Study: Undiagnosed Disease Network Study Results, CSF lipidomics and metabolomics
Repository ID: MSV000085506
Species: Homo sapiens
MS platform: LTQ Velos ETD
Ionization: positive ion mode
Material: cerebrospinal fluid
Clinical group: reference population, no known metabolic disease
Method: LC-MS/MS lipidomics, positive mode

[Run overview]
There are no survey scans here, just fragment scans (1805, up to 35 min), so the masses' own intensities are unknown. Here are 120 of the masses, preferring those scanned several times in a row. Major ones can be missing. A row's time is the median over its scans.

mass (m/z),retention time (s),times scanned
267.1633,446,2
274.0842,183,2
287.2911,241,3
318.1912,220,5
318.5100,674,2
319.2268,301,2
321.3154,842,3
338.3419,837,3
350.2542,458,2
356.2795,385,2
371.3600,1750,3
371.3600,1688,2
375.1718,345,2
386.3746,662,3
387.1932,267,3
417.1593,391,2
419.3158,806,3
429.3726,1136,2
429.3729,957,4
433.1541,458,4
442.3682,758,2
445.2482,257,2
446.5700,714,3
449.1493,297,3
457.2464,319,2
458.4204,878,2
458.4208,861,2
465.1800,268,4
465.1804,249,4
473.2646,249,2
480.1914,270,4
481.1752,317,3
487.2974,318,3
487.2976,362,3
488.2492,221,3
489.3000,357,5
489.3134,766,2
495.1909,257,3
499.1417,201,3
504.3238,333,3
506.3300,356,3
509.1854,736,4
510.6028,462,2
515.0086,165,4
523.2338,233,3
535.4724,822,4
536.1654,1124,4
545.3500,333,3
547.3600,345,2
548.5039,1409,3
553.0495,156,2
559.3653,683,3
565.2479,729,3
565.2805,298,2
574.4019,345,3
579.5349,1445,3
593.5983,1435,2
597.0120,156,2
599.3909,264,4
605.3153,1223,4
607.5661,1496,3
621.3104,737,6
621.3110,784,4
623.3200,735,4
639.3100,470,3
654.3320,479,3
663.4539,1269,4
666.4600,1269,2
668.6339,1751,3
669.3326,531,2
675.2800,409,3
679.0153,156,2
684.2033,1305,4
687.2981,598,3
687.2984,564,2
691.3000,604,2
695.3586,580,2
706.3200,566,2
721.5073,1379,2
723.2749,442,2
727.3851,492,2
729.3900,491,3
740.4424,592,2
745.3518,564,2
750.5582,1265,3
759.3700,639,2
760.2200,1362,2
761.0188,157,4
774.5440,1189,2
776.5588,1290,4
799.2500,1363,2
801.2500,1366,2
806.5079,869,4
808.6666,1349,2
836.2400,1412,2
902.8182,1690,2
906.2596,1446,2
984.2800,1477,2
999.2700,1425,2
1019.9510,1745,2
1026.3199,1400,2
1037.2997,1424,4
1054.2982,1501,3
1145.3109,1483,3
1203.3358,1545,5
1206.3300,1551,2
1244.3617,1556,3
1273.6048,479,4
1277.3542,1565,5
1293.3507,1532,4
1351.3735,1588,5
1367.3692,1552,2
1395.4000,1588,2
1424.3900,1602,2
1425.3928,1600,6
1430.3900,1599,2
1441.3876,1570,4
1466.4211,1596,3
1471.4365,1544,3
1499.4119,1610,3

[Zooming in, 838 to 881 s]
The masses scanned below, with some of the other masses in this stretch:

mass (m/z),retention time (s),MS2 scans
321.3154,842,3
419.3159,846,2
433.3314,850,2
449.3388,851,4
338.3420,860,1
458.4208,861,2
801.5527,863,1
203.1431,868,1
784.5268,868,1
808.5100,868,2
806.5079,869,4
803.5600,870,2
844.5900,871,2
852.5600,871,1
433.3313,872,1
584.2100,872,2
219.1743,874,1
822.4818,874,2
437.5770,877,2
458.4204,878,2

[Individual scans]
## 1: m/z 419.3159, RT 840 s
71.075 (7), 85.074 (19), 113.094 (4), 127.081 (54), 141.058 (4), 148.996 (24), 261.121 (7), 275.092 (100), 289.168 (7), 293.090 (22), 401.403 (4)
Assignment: Ion formula probably C26H43O4+. This scan alone may not settle the call. Some main peaks are unassigned, so the spectrum may be mixed.

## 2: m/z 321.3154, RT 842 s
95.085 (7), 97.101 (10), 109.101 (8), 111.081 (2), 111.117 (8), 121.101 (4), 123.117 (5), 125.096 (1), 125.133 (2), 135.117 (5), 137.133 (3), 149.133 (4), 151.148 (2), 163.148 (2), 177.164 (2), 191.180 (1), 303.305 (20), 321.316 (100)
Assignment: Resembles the [M+H-H2O]+ spectrum of Lactobacillic acid (CCCCCCC1CC1CCCCCCCCCC(=O)O, m/z 279.2682); the precursor differs by +C3H6. That gives C22H41O+.
Peak assignments: 95.085 = C7H11+; 97.101 = C7H13+; 109.101 = C8H13+; 111.081 = C7H11O+; 111.117 = C8H15+; 121.101 = C9H13+; 123.117 = C9H15+; 125.096 = C8H13O+; 125.133 = C9H17+; 135.117 = C10H15+; 137.133 = C10H17+; 149.133 = C11H17+; 151.148 = C11H19+; 163.148 = C12H19+; 177.164 = C13H21+; 191.180 = C14H23+; 303.305 = C22H39+; 321.316 = C22H41O+ (precursor)

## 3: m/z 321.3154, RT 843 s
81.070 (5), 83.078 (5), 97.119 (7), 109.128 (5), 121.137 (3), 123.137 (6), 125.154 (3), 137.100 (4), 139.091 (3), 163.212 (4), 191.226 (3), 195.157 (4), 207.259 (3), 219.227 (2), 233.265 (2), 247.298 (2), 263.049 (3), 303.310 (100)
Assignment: Composition C22H41O+; not identified further. This scan alone may not settle the call. Some main peaks are unassigned, so the spectrum may be mixed.

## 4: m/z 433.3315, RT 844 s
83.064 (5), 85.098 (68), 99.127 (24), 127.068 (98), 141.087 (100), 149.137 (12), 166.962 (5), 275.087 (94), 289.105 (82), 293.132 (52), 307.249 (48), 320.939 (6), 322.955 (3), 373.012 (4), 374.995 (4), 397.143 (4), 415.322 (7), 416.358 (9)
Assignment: Ion formula probably C27H45O4+. This scan alone may not settle the call. Some main peaks are unassigned, so the spectrum may be mixed.

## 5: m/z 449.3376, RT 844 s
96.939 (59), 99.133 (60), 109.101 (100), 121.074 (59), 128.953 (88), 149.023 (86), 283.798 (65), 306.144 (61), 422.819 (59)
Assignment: Ion formula probably C26H45N2O4+. This scan alone may not settle the call.

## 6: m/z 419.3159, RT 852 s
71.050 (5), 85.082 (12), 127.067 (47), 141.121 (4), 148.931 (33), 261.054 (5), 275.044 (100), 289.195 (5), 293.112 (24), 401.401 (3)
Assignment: Composition C26H43O4+; not identified further. This scan alone may not settle the call. Some main peaks are unassigned, so the spectrum may be mixed.

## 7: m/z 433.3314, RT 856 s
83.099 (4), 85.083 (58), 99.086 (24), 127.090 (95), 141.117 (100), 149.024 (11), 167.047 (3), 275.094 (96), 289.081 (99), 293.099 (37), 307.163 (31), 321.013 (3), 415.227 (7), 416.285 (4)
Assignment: Ion formula probably C27H45O4+. This scan alone may not settle the call. Some main peaks are unassigned, so the spectrum may be mixed.

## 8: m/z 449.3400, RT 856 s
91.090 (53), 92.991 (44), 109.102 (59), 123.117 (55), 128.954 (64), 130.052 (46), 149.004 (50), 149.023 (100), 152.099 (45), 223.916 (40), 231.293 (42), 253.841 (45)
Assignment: Ion formula probably C26H45N2O4+. This scan alone may not settle the call.

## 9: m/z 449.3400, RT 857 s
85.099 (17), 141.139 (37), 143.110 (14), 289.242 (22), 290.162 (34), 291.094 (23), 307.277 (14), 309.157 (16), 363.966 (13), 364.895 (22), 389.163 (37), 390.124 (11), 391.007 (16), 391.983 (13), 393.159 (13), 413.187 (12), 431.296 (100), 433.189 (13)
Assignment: Ion formula probably C26H45N2O4+. This scan alone may not settle the call.

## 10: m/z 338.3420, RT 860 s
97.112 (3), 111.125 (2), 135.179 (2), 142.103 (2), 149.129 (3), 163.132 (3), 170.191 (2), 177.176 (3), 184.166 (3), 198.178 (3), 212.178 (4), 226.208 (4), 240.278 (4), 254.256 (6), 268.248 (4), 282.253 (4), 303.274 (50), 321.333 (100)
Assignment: Composition C22H44NO+; not identified further. This scan alone may not settle the call. Some main peaks are unassigned, so the spectrum may be mixed.

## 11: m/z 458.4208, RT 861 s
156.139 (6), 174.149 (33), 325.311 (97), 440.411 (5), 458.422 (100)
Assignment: Likely formula C27H55NO4 ([M+H]+, ion C27H56NO4+). Likely class: Fatty Acyls.
Peak assignments: 156.139 = C9H18NO+; 174.149 = C9H20NO2+; 325.311 = C21H41O2+; 440.411 = C27H54NO3+; 458.422 = C27H56NO4+ (precursor)
Chance of each structure for C27H55NO4 [M+H]+: 10% CCCCCCCCCCCCCCCCCC(=O)OC(C)CN(CC(C)O)CC(C)O (in silico); 90% other

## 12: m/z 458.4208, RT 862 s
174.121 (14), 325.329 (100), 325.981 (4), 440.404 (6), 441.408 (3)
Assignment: Composition C27H56NO4+; not identified further. This scan alone may not settle the call.

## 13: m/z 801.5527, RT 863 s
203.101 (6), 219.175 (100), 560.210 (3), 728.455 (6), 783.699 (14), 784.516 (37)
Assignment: Tentatively Irganox 3114, CC(C)(C)c1cc(Cn2c(=O)n(Cc3cc(C(C)(C)C)c(O)c(C(C)(C)C)c3)c(=O)n(Cc3cc(C(C)(C)C)c(O)c(C(C)(C)C)c3)c2=O)cc(C(C)(C)C)c1O (C48H69N3O6, [M+NH4]+). This scan alone may not settle the call.
Peak assignments: 219.175 = C15H23O+
Chance of each structure for C48H69N3O6 [M+NH4]+: 56% Irganox 3114, CC(C)(C)c1cc(Cn2c(=O)n(Cc3cc(C(C)(C)C)c(O)c(C(C)(C)C)c3)c(=O)n(Cc3cc(C(C)(C)C)c(O)c(C(C)(C)C)c3)c2=O)cc(C(C)(C)C)c1O; 44% other

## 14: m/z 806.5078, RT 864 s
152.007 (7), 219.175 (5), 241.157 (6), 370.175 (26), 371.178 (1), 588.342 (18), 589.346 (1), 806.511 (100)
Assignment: [M+Na]+ of C48H69N3O6; a weak lead is CC(C)Cc1cc(Cn2c(=O)n(Cc3cc(CC(C)C)c(O)c(C(C)(C)C)c3)c(=O)n(Cc3cc(CC(C)C)c(O)c(C(C)(C)C)c3)c2=O)cc(C(C)(C)C)c1O or something close to it.
Peak assignments: 152.007 = C3H3N3NaO3+; 219.175 = C15H23O+; 806.511 = C48H69N3NaO6+ (precursor)

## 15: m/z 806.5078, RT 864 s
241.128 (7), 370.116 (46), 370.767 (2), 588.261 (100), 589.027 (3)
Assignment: Ion formula probably C48H69N3NaO6+. This scan alone may not settle the call.

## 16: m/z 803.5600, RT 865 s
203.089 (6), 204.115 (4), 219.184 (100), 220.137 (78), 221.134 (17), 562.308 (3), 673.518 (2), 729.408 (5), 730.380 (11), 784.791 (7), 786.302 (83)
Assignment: Ion formula probably C48H73N4O6+. The selected precursor is its M+2 isotope peak.

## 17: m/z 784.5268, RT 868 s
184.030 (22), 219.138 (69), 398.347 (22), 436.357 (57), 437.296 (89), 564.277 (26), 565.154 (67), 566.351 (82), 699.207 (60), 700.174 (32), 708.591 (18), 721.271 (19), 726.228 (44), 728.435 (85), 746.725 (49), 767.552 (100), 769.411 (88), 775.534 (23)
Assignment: Appears at about the same time as scan 13, and the two masses fit one molecule, C48H69N3O6, as [M+NH4]+ there and [M+H]+ here. The ion is then C48H70N3O6+.

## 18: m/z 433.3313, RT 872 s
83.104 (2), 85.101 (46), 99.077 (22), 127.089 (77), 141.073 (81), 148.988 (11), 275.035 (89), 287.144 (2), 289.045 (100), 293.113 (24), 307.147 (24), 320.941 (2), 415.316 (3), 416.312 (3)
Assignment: Ion formula probably C27H45O4+. This scan alone may not settle the call. Some main peaks are unassigned, so the spectrum may be mixed.

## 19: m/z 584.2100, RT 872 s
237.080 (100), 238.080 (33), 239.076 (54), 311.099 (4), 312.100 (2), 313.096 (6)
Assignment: Candidate ion formulas, none certain: C28H35NNaO11+ 0.31.

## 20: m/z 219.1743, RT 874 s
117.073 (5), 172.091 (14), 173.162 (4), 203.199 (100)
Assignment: Ion formula probably C15H23O+. This scan alone may not settle the call. Some main peaks are unassigned, so the spectrum may be mixed.

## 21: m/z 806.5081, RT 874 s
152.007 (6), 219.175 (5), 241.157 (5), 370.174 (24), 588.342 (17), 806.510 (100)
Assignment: [M+Na]+ of C48H69N3O6; a weak lead is CC(C)Cc1cc(Cn2c(=O)n(Cc3cc(CC(C)C)c(O)c(C(C)(C)C)c3)c(=O)n(Cc3cc(CC(C)C)c(O)c(C(C)(C)C)c3)c2=O)cc(C(C)(C)C)c1O or something close to it. Likely class: Benzene and substituted derivatives.
Peak assignments: 152.007 = C3H3N3NaO3+; 219.175 = C15H23O+; 806.510 = C48H69N3NaO6+ (precursor)

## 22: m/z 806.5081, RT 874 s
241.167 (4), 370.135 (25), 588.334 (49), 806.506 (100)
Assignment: Likely formula C48H69N3O6 ([M+Na]+, ion C48H69N3NaO6+). Likely class: Benzene and substituted derivatives. This scan alone may not settle the call.
Peak assignments: 241.167 = C14H22N2Na+; 806.506 = C48H69N3NaO6+ (precursor)

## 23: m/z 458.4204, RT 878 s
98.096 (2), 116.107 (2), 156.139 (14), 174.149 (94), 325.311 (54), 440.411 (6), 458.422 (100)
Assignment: Likely formula C27H55NO4 ([M+H]+, ion C27H56NO4+). Likely class: Fatty Acyls.
Peak assignments: 156.139 = C9H18NO+; 174.149 = C9H20NO2+; 325.311 = C21H41O2+; 440.411 = C27H54NO3+; 458.422 = C27H56NO4+ (precursor)
Chance of each structure for C27H55NO4 [M+H]+: 10% CCCCCCCCCCCCCCCCCC(=O)OC(C)CN(CC(C)O)CC(C)O (in silico); 90% other

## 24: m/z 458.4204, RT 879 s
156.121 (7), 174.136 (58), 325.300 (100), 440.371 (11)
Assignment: Ion formula probably C27H56NO4+. This scan alone may not settle the call.

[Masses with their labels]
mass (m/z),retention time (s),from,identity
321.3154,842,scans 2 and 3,C22H41O+
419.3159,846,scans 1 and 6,tentatively C26H43O4+ (the spectrum may be mixed)
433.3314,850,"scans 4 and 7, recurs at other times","tentatively C27H45O4+ (the spectrum may be mixed) (perhaps background, or a peak's tail)"
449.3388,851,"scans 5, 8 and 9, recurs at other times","tentatively C26H45N2O4+ (perhaps background, or a peak's tail)"
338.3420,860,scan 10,probably C22H44NO+ (the spectrum may be mixed)
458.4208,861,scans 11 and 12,probably C27H55NO4 [M+H]+
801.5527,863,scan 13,"tentatively Irganox 3114, C48H69N3O6 [M+NH4]+, usually a lab contaminant"
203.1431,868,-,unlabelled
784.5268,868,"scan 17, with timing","probably [M+H]+ of the molecule that gives 801.5527 (tentatively Irganox 3114), usually a lab contaminant"
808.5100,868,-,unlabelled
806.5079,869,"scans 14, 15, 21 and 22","tentatively CC(C)Cc1cc(Cn2c(=O)n(Cc3cc(CC(C)C)c(O)c(C(C)(C)C)c3)c(=O)n(Cc3cc(CC(C)C)c(O)c(C(C)(C)C)c3)c2=O)cc(C(C)(C)C)c1O or an isomer, C48H69N3O6 [M+Na]+, usually a lab contaminant"
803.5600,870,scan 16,perhaps an isotope peak of C48H73N4O6+
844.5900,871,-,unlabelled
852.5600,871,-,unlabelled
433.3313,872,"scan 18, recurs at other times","tentatively C27H45O4+ (the spectrum may be mixed) (perhaps background, or a peak's tail)"
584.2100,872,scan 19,unlabelled
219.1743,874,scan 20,tentatively C15H23O+ (the spectrum may be mixed)
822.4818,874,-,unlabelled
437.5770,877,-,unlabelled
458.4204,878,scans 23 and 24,probably C27H55NO4 [M+H]+

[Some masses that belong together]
- At 863 s, 2 masses probably come from one molecule, tentatively Irganox 3114 (C48H69N3O6), usually a lab contaminant: 801.5527 [M+NH4]+ and 784.5268 [M+H]+.